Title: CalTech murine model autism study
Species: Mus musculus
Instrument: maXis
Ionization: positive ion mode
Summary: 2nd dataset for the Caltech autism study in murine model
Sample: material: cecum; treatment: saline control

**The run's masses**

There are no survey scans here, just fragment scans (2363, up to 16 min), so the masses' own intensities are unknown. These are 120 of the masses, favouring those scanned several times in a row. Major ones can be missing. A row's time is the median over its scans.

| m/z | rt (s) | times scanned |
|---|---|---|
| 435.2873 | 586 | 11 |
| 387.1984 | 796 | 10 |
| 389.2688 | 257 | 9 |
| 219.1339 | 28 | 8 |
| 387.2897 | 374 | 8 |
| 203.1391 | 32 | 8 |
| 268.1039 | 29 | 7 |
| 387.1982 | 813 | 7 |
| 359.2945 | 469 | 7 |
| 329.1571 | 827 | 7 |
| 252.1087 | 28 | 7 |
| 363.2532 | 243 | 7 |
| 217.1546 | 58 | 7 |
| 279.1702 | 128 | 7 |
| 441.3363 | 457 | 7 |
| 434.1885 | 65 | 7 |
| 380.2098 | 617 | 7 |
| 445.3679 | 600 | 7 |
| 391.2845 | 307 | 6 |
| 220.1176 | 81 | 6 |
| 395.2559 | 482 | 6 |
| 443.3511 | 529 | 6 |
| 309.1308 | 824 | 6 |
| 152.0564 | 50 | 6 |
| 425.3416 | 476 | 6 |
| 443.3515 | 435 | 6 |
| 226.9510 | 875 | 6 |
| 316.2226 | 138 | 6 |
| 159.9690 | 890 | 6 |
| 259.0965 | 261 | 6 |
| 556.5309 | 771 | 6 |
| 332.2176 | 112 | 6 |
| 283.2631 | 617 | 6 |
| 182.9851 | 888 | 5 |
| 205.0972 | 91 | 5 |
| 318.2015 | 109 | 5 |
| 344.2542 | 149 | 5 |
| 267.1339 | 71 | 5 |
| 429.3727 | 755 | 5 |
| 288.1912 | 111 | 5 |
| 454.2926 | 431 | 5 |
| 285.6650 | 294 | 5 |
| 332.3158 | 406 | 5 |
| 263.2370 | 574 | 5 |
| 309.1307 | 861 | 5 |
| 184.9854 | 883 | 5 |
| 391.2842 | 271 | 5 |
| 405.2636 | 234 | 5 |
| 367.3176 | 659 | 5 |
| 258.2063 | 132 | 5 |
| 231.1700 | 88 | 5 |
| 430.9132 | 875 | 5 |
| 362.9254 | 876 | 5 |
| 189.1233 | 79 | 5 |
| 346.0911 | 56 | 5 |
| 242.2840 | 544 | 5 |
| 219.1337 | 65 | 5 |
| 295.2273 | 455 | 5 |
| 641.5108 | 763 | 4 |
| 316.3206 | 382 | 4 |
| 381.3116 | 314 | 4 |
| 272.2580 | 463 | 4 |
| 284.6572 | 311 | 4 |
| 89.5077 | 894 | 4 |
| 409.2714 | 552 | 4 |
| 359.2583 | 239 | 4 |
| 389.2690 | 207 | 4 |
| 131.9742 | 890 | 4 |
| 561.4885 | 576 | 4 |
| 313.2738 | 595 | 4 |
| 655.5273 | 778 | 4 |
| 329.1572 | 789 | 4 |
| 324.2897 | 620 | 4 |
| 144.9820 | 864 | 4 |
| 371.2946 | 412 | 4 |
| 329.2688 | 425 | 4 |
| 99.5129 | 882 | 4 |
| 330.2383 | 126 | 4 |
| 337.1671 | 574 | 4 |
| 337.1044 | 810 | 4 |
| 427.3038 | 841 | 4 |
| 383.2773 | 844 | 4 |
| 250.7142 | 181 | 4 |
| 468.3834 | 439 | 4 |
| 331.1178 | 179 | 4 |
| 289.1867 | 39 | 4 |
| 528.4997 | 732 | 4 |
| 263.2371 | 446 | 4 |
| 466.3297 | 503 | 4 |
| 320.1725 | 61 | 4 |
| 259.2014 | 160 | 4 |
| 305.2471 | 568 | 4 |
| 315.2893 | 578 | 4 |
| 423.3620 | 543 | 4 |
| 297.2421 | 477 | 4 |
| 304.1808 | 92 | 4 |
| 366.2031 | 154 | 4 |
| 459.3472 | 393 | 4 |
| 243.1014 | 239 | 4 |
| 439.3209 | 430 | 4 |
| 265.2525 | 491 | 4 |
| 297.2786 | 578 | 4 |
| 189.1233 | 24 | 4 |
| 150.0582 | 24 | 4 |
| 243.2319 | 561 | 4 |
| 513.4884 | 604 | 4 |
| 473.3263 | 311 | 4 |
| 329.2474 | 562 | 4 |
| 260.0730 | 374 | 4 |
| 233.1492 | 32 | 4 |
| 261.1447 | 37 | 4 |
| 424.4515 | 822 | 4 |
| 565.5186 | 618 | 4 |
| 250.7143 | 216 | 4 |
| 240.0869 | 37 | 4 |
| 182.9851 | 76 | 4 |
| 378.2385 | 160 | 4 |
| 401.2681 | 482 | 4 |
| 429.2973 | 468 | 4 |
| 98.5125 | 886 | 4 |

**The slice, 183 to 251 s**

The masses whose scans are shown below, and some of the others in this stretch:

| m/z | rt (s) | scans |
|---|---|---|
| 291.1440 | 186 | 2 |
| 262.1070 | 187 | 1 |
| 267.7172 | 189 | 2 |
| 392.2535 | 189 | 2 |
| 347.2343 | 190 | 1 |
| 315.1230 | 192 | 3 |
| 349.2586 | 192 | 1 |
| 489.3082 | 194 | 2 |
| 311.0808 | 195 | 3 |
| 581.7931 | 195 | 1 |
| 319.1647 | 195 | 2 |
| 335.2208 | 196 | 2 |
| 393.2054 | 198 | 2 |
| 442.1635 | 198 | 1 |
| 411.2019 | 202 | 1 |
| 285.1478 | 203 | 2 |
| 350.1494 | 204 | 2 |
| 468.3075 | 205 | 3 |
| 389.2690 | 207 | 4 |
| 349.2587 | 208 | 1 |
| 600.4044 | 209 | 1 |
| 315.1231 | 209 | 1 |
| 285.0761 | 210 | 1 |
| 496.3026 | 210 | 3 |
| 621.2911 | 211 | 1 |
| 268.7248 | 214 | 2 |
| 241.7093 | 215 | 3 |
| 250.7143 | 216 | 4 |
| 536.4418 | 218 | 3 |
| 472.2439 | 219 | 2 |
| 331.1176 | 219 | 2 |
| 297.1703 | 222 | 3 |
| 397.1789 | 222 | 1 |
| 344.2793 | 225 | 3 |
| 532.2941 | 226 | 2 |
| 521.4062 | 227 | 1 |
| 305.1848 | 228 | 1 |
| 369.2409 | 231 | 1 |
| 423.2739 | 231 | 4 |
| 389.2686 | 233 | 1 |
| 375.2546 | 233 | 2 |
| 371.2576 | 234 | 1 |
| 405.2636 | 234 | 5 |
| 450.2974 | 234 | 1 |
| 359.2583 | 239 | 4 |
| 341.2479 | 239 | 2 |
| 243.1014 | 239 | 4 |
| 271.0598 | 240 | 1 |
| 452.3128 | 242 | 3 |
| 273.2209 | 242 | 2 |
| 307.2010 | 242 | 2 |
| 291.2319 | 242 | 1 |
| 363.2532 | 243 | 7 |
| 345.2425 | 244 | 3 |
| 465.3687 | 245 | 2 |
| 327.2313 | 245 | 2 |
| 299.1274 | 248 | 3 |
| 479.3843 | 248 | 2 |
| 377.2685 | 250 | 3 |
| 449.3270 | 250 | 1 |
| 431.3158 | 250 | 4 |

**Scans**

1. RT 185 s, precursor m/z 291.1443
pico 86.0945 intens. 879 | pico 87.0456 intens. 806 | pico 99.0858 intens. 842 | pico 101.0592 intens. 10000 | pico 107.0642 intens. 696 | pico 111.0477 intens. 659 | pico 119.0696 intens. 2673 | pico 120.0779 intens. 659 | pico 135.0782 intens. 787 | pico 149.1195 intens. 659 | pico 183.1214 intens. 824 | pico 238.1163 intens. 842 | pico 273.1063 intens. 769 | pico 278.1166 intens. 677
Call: By mass alone: 119.0696 C5H11O3+, 101.0592 C5H9O2+. Ranked ion formulas (unconfirmed): C13H23O7+ 0.13. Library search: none.

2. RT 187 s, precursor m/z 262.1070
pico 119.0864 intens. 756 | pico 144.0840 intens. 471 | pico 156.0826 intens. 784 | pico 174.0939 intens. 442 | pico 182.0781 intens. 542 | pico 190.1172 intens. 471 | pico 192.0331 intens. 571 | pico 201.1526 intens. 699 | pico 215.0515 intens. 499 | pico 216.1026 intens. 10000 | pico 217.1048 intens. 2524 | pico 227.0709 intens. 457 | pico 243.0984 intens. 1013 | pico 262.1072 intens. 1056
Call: Likely formula C14H15NO4 ([M+H]+, ion C14H16NO4+). Confidence 0.80.
Peak assignments:
262.1072: C14H16NO4+ precursor
227.0709: C14H11O3+
216.1026: C13H14NO2+
119.0864: C9H11+

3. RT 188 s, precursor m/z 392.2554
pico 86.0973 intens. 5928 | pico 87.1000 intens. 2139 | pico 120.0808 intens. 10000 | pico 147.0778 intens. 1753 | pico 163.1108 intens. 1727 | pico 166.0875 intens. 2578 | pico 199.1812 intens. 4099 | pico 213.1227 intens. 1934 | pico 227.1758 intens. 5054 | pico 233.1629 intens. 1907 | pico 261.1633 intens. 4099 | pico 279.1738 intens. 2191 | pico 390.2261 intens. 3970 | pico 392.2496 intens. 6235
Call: By mass alone: 120.0808 C8H10N+. Often a marker: 120.0808 (phenylalanine immonium); isomers are possible. No formula scored well. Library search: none.

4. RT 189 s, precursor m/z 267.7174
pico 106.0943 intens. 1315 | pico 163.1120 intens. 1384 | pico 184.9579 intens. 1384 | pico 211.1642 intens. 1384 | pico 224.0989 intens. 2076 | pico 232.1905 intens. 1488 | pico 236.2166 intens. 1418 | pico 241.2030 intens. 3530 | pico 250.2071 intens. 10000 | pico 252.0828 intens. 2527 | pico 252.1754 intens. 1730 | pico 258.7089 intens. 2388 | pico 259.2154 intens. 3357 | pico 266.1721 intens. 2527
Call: No formula scored well. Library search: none.

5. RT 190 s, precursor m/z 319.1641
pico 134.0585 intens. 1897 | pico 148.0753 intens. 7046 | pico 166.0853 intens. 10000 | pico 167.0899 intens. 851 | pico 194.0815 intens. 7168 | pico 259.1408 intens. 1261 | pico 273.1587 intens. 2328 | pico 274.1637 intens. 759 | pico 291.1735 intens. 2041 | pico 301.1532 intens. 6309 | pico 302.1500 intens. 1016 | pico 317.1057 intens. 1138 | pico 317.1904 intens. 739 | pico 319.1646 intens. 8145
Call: Likely formula C17H22N2O4 ([M+H]+, ion C17H23N2O4+). Confidence 0.91.
Peak assignments:
319.1646: C17H23N2O4+ precursor
301.1532: C17H21N2O3+
273.1587: C16H21N2O2+
194.0815: C10H12NO3+
166.0853: C9H12NO2+
148.0753: C9H10NO+

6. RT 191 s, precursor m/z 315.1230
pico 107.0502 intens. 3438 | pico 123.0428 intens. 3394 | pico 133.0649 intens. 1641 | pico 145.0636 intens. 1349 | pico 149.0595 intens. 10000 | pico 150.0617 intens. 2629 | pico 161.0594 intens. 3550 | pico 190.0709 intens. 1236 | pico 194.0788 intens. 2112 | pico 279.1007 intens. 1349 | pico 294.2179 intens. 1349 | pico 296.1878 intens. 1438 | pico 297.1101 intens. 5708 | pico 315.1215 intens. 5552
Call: Likely formula C18H18O5 ([M+H]+, ion C18H19O5+).

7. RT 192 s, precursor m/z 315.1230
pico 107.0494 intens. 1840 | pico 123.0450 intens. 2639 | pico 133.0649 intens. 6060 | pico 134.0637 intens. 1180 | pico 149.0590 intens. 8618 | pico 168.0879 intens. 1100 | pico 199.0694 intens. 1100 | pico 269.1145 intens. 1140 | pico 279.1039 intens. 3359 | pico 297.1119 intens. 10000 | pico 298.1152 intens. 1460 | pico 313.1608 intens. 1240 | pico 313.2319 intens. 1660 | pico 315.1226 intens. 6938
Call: Likely formula C18H18O5 ([M+H]+, ion C18H19O5+). Confidence 0.89. Class: Furanoid lignans.
Ranked candidates for C18H18O5 [M+H]+:
0.19 2'-Hydroxyenterolactone, O=C1OCC(Cc2cccc(O)c2O)C1Cc1cccc(O)c1
0.09 4'-Hydroxyenterolactone, O=C1OCC(Cc2ccc(O)c(O)c2)C1Cc1cccc(O)c1
0.08 6-Hydroxyenterolactone, O=C1OCC(Cc2cccc(O)c2)C1Cc1cc(O)ccc1O
0.07 5-Hydroxyenterolactone, O=C1OCC(Cc2cccc(O)c2)C1Cc1cc(O)cc(O)c1
0.05 6'-Hydroxyenterolactone, O=C1OCC(Cc2cc(O)ccc2O)C1Cc1cccc(O)c1
0.52 other
Peak assignments:
315.1226: C18H19O5+ precursor
297.1119: C18H17O4+
149.0590: C9H9O2+
133.0649: C9H9O+
107.0494: C7H7O+

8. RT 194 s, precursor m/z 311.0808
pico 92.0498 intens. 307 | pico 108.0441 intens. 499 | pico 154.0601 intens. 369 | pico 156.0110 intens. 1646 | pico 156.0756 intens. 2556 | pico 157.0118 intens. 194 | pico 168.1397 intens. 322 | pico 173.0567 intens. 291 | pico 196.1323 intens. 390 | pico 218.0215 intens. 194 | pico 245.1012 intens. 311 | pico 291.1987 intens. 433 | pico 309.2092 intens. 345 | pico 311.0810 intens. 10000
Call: [M+H]+ of C12H14N4O4S; best candidate, uncertain: Sulfadimethoxine, COc1cc(NS(=O)(=O)c2ccc(N)cc2)nc(OC)n1. Confidence 0.53. Class: Benzene and substituted derivatives. This scan alone may not settle the call.
Ranked candidates for C12H14N4O4S [M+H]+:
0.53 Sulfadimethoxine, COc1cc(NS(=O)(=O)c2ccc(N)cc2)nc(OC)n1
0.19 Sulfadoxine, COc1ncnc(NS(=O)(=O)c2ccc(N)cc2)c1OC
0.11 sulphamoprine, COc1cc(OC)nc(NS(=O)(=O)c2ccc(N)cc2)n1
0.17 other
Peak assignments:
311.0810: C12H15N4O4S+ precursor
156.0756: C6H10N3O2+
156.0110: C6H6NO2S+
154.0601: C6H8N3O2+
108.0441: C6H6NO+
92.0498: C6H6N+

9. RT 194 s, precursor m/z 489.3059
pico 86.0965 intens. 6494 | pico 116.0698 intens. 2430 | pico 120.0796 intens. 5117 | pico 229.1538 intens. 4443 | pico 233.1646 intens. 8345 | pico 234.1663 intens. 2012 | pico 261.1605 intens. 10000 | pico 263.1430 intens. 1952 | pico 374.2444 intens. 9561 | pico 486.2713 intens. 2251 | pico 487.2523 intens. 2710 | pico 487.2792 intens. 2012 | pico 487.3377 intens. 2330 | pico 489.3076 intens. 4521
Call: Likely formula C26H40N4O5 ([M+H]+, ion C26H41N4O5+). Confidence 0.73. Class: Polypeptides.
Peak assignments:
489.3076: C26H41N4O5+ precursor
374.2444: C21H32N3O3+
263.1430: C19H19O+
261.1605: C15H21N2O2+
233.1646: C14H21N2O+
229.1538: C11H21N2O3+
116.0698: C5H10NO2+
86.0965: C5H12N+

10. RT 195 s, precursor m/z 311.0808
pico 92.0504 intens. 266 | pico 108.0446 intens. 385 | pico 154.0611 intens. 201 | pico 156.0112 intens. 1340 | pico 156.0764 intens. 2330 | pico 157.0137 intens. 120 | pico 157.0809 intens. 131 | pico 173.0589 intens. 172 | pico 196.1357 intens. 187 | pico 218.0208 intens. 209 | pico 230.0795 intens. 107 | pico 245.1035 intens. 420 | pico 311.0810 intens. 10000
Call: [M+H]+ of C12H14N4O4S, probably Sulfadimethoxine, COc1cc(NS(=O)(=O)c2ccc(N)cc2)nc(OC)n1. Confidence 0.79. Class: Benzene and substituted derivatives.
Ranked candidates for C12H14N4O4S [M+H]+:
0.79 Sulfadimethoxine, COc1cc(NS(=O)(=O)c2ccc(N)cc2)nc(OC)n1
0.09 sulphamoprine, COc1cc(OC)nc(NS(=O)(=O)c2ccc(N)cc2)n1
0.05 Sulfadoxine, COc1ncnc(NS(=O)(=O)c2ccc(N)cc2)c1OC
0.07 other
Peak assignments:
311.0810: C12H15N4O4S+ precursor
245.1035: C12H13N4O2+
156.0764: C6H10N3O2+ from *Nc1cc(OC)nc(OC)n1
156.0112: C6H6NO2S+ from *S(=O)(=O)c1ccc(N)cc1
154.0611: C6H8N3O2+ from *Nc1cc(OC)nc(OC)n1
108.0446: C6H6NO+

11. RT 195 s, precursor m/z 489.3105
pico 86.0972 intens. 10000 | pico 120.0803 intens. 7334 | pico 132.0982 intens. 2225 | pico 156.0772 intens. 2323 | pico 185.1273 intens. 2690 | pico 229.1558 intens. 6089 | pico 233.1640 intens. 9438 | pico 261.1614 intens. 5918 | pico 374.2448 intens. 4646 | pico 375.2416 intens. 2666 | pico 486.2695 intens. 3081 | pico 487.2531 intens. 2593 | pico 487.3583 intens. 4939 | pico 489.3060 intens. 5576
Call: By mass alone: 120.0803 C8H10N+. Often a marker: 120.0803 (phenylalanine immonium); isomers are possible. No formula scored well. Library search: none.

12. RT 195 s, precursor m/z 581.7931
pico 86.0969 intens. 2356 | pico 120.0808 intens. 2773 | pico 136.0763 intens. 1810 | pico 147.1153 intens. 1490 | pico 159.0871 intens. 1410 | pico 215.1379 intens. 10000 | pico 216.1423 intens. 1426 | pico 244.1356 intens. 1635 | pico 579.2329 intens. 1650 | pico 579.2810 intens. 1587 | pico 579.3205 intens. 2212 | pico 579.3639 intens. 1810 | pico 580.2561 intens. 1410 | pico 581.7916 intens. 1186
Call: By mass alone: 120.0808 C8H10N+, 86.0969 C5H12N+. Often a marker: 120.0808 (phenylalanine immonium), 86.0969 (leucine or isoleucine immonium); isomers are possible. No formula scored well. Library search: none.

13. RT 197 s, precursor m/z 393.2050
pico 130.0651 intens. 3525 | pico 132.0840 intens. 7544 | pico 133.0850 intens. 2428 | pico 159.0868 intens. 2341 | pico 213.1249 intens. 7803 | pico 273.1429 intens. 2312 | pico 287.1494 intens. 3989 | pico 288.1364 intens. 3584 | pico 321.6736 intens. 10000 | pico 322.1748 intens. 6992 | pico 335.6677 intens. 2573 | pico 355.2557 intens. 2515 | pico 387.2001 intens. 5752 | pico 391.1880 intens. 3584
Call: By mass alone: 130.0651 C9H8N+. Often a marker: 130.0651 (indole methylene); isomers are possible. No formula scored well. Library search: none.

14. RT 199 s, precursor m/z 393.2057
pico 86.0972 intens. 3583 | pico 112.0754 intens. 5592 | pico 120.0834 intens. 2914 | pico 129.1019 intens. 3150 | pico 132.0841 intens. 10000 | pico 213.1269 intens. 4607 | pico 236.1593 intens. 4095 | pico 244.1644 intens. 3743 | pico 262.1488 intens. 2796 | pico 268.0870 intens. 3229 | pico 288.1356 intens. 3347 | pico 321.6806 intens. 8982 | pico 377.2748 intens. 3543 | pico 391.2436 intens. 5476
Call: By mass alone: 129.1019 C6H13N2O+, 112.0754 C6H10NO+. No formula scored well. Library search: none.

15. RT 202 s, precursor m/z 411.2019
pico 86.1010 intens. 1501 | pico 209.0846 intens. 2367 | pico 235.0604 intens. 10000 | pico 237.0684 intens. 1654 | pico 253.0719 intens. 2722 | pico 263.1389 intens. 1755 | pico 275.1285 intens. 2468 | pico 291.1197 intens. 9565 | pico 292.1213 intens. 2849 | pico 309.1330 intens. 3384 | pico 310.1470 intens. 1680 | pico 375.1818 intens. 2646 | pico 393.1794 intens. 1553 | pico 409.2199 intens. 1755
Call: Neutral losses: 2 H2O to 375.1818. No formula scored well. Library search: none.

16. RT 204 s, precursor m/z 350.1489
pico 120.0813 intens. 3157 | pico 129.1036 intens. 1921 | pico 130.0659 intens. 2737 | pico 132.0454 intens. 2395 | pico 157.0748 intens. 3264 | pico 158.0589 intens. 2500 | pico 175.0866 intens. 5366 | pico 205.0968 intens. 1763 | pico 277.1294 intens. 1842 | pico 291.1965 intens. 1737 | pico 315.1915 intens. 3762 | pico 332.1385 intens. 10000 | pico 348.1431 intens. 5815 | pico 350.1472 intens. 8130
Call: Neutral losses: H2O to 332.1385. No formula scored well. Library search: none.

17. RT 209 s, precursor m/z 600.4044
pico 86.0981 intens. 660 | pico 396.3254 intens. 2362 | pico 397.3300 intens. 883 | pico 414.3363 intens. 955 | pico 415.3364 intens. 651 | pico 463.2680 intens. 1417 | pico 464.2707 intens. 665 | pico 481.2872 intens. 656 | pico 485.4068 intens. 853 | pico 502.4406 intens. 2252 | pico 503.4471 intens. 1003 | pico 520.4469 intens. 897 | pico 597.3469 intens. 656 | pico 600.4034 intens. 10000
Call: Tentative composition C31H58N3O6S+.

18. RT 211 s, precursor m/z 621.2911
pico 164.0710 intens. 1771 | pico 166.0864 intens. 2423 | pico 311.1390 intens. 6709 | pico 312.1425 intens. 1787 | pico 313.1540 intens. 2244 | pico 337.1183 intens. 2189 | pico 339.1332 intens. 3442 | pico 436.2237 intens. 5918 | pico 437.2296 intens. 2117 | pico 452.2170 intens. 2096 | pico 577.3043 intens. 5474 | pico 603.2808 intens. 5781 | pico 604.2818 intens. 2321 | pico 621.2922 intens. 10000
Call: Likely formula C33H40N4O8 ([M+H]+, ion C33H41N4O8+). Confidence 0.98. Class: Tetrapyrroles and derivatives.
Peak assignments:
621.2922: C33H41N4O8+ precursor
603.2808: C33H39N4O7+
452.2170: C25H30N3O5+
436.2237: C25H30N3O4+
339.1332: C19H19N2O4+
337.1183: C19H17N2O4+
313.1540: C18H21N2O3+
311.1390: C18H19N2O3+
166.0864: C9H12NO2+
164.0710: C9H10NO2+

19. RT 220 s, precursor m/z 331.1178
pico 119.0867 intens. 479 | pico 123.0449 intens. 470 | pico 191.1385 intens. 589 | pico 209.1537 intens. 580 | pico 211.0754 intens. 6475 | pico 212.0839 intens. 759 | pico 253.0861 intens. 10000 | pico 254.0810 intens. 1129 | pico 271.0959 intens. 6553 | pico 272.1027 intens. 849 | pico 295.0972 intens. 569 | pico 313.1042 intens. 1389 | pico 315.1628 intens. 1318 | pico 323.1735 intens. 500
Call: The ion is C18H19O6+. Confidence 0.98.
Peak assignments:
295.0972: C18H15O4+
271.0959: C16H15O4+
253.0861: C16H13O3+
211.0754: C14H11O2+
123.0449: C7H7O2+

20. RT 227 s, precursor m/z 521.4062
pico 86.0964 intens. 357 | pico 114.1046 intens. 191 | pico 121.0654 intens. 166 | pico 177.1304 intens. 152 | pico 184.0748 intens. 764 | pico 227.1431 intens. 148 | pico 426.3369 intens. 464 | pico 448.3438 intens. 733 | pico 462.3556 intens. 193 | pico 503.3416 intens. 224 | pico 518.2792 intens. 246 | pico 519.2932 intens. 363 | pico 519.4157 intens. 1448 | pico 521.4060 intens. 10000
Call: By mass alone: 86.0964 C5H12N+. No formula scored well. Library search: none.

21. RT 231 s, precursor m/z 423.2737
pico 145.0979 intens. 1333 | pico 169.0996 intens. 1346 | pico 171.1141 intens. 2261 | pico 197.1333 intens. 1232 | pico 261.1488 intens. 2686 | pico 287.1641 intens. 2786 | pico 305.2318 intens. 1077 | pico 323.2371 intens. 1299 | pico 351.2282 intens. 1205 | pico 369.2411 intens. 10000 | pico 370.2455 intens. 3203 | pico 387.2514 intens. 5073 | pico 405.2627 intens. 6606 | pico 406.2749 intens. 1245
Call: Likely formula C24H38O6 ([M+H]+, ion C24H39O6+). Confidence 0.94. Class: Steroids and steroid derivatives.
Ranked candidates for C24H38O6 [M+H]+:
0.26 CC(CCC(=O)O)C1CCC2C3C(O)CC4CC(O)CCC4(C)C3C(=O)C(O)C12C
0.05 CC(CCC(=O)O)C1CCC2C3C(O)CC4CC(O)CCC4(C)C3CC(=O)OC12C
0.69 other
Peak assignments:
405.2627: C24H37O5+
387.2514: C24H35O4+
369.2411: C24H33O3+
323.2371: C23H31O+
305.2318: C16H33O5+
261.1488: C16H21O3+
197.1333: C15H17+

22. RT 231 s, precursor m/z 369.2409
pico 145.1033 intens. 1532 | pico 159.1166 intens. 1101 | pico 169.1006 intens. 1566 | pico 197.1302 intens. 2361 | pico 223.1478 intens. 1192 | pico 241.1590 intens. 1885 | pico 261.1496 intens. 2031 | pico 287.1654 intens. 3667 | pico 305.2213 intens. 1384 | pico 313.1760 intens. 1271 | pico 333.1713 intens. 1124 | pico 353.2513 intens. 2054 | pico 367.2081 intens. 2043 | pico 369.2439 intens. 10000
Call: By mass alone: 169.1006 C13H13+, 159.1166 C12H15+. No formula scored well. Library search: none.

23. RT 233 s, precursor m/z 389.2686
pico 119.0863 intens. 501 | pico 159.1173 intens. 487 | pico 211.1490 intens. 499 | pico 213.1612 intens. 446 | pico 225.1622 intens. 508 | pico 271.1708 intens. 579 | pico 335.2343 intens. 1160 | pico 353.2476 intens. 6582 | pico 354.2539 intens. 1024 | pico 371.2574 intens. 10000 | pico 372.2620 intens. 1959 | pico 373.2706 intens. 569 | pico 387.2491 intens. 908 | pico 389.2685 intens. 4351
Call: The ion is C24H37O4+. Confidence 1.00. Class: Steroids and steroid derivatives.
Ranked candidates:
0.04 3beta-Hydroxy-11-oxo-5beta-chol-8-en-24-oic Acid, CC(CCC(=O)O)C1CCC2C3=C(C(=O)CC21C)C1(C)CCC(O)CC1CC3 as [M+H]+
0.04 3,12-Diketocholanic acid, CC(CCC(=O)O)C1CCC2C3CCC4CC(=O)CCC4(C)C3CC(=O)C12C as [M+H]+
0.03 3beta,7alpha,12alpha-Trihydroxychol-5-en-24-oic Acid, CC(CCC(=O)O)C1CCC2C3C(O)C=C4CC(O)CCC4(C)C3CC(O)C12C as [M+H-H2O]+
0.89 other
Peak assignments:
389.2685: C24H37O4+ precursor
371.2574: C24H35O3+
353.2476: C24H33O2+
159.1173: C12H15+
119.0863: C9H11+

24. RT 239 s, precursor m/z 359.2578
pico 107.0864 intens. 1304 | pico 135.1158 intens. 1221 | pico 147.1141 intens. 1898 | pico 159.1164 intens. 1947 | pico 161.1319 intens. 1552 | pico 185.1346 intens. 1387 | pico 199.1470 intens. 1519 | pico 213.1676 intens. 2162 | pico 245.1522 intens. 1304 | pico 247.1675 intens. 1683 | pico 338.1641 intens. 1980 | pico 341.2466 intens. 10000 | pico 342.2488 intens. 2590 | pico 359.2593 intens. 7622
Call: The ion is C23H35O3+. Confidence 0.99. Class: Steroids and steroid derivatives.
Peak assignments:
359.2593: C23H35O3+ precursor
341.2466: C23H33O2+
199.1470: C15H19+
161.1319: C12H17+
159.1164: C12H15+
135.1158: C10H15+
107.0864: C8H11+

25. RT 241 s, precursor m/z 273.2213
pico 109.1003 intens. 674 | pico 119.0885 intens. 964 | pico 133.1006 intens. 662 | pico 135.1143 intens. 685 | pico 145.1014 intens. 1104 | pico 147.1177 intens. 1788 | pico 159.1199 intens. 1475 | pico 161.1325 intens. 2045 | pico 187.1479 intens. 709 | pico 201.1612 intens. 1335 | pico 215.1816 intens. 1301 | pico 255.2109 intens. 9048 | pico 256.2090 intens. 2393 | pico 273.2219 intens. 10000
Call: The ion is C19H29O+. Confidence 1.00.
Ranked candidates:
0.09 Androsterone, CC12CCC3C(CCC4CC(O)CCC43C)C1CCC2=O as [M+H-H2O]+
0.09 Dihydrotestosterone, CC12CCC3C(CCC4CC(=O)CCC43C)C1CCC2O as [M+H-H2O]+
0.05 5a-Androst-3-en-17-one, CC12CCC3C(CCC4C=CCCC43C)C1CCC2=O as [M+H]+
0.04 CC12CCC3C(CC=C4CCCCC43C)C1CCC2=O as [M+H]+
0.73 other
Peak assignments:
273.2219: C19H29O+ precursor
255.2109: C19H27+
187.1479: C14H19+
161.1325: C12H17+
145.1014: C11H13+
133.1006: C10H13+
109.1003: C8H13+

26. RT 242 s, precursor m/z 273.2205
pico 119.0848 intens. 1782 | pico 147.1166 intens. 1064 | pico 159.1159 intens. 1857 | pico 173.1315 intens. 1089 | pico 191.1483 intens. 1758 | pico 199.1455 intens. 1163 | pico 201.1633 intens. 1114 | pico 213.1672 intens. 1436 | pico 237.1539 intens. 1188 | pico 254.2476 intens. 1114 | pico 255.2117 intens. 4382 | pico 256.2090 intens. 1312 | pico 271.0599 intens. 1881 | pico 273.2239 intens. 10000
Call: By mass alone: 147.1166 C11H15+, 119.0848 C9H11+. No formula scored well. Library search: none.

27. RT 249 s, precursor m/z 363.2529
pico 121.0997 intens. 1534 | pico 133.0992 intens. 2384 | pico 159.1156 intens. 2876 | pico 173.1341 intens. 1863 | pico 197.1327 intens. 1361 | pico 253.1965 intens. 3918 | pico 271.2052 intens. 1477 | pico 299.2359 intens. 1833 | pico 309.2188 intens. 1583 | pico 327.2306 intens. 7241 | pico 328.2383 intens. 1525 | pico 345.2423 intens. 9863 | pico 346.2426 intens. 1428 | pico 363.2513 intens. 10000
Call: Likely formula C22H34O4 ([M+H]+, ion C22H35O4+). Confidence 0.79. Class: Steroids and steroid derivatives. This scan alone may not settle the call.
Ranked candidates:
0.11 Dinorhyocholic acid, CC(C(=O)O)C1CCC2C3C(O)C(O)C4CC(O)CCC4(C)C3CCC12C as [M+H-H2O]+
0.08 CC1C(=O)OC2CC3C4CCC5CC(O)C(O)CC5(C)C4CCC3(C)C21 as [M+H]+
0.07 CC(C(=O)O)C1CCC2C3CCC4CC(O)CCC4(C)C3C(=O)CC12C as [M+H]+
0.06 Dinoravicholic acid, CC(C(=O)O)C1C(O)CC2C3C(O)CC4CC(O)CCC4(C)C3CCC21C as [M+H-H2O]+
0.68 other
Peak assignments:
363.2513: C22H35O4+ precursor
345.2423: C22H33O3+
328.2383: C22H32O2+•
327.2306: C22H31O2+
299.2359: C21H31O+
271.2052: C19H27O+
197.1327: C15H17+

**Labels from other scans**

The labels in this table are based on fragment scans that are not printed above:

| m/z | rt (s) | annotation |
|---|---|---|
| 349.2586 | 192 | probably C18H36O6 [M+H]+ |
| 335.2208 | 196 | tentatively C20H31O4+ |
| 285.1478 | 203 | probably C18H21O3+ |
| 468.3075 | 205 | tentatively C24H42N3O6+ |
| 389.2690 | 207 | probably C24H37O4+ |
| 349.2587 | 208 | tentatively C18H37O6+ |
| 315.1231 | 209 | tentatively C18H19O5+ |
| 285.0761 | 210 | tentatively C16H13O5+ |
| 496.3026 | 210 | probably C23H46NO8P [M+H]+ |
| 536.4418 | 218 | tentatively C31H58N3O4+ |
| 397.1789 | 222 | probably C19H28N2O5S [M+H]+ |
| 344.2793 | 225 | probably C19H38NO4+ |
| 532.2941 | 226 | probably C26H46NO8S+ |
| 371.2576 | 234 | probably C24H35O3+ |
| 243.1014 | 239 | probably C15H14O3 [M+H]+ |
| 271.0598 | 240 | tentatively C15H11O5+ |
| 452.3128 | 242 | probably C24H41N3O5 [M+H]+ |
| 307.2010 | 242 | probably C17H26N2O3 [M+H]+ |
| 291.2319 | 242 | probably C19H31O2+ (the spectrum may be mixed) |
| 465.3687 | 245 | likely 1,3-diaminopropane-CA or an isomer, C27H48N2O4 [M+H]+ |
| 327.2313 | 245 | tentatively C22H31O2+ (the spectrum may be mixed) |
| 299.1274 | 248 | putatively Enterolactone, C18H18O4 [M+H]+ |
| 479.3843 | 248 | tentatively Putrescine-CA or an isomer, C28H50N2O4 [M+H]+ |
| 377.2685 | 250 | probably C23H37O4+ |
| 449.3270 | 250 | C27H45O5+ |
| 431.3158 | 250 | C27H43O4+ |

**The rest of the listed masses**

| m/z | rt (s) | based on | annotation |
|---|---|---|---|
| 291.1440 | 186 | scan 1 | unknown |
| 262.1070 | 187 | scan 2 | probably C14H15NO4 [M+H]+ |
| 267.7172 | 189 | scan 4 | unknown |
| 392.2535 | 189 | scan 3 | unknown |
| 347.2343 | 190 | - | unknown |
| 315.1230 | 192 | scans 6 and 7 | probably C18H18O5 [M+H]+ |
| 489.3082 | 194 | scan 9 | probably C26H40N4O5 [M+H]+ |
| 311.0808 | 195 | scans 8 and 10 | likely Sulfadimethoxine, C12H14N4O4S [M+H]+, often an added standard |
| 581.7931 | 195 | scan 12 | unknown |
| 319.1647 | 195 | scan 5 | probably C17H22N2O4 [M+H]+ |
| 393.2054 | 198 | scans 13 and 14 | unknown |
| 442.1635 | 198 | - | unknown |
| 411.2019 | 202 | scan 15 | unknown |
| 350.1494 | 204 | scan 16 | unknown |
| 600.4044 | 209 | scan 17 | tentatively C31H58N3O6S+ |
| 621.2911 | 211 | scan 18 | probably C33H40N4O8 [M+H]+ |
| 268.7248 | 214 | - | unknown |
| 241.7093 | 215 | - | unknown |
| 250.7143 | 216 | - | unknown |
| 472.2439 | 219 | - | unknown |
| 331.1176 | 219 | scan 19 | C18H19O6+ |
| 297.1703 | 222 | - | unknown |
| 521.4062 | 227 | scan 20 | unknown |
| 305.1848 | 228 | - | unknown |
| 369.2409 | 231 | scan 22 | unknown |
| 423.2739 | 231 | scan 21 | probably C24H38O6 [M+H]+ |
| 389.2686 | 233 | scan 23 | C24H37O4+ |
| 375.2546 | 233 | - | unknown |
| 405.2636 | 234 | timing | probably [M+H-H2O]+ of the molecule that gives 423.2739 (C24H38O6) |
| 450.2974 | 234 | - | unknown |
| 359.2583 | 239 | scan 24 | C23H35O3+ |
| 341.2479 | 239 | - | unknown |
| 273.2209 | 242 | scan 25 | C19H29O+ |
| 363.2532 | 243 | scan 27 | probably C22H34O4 [M+H]+ |
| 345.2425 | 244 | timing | probably [M+H-H2O]+ of the molecule that gives 363.2532 (C22H34O4) |

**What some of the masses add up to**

- At 231 s, 2 masses probably come from one molecule, C24H38O6: 423.2739 [M+H]+ and 405.2636 [M+H-H2O]+.
- At 243 s, 2 masses probably come from one molecule, C22H34O4: 363.2532 [M+H]+ and 345.2425 [M+H-H2O]+.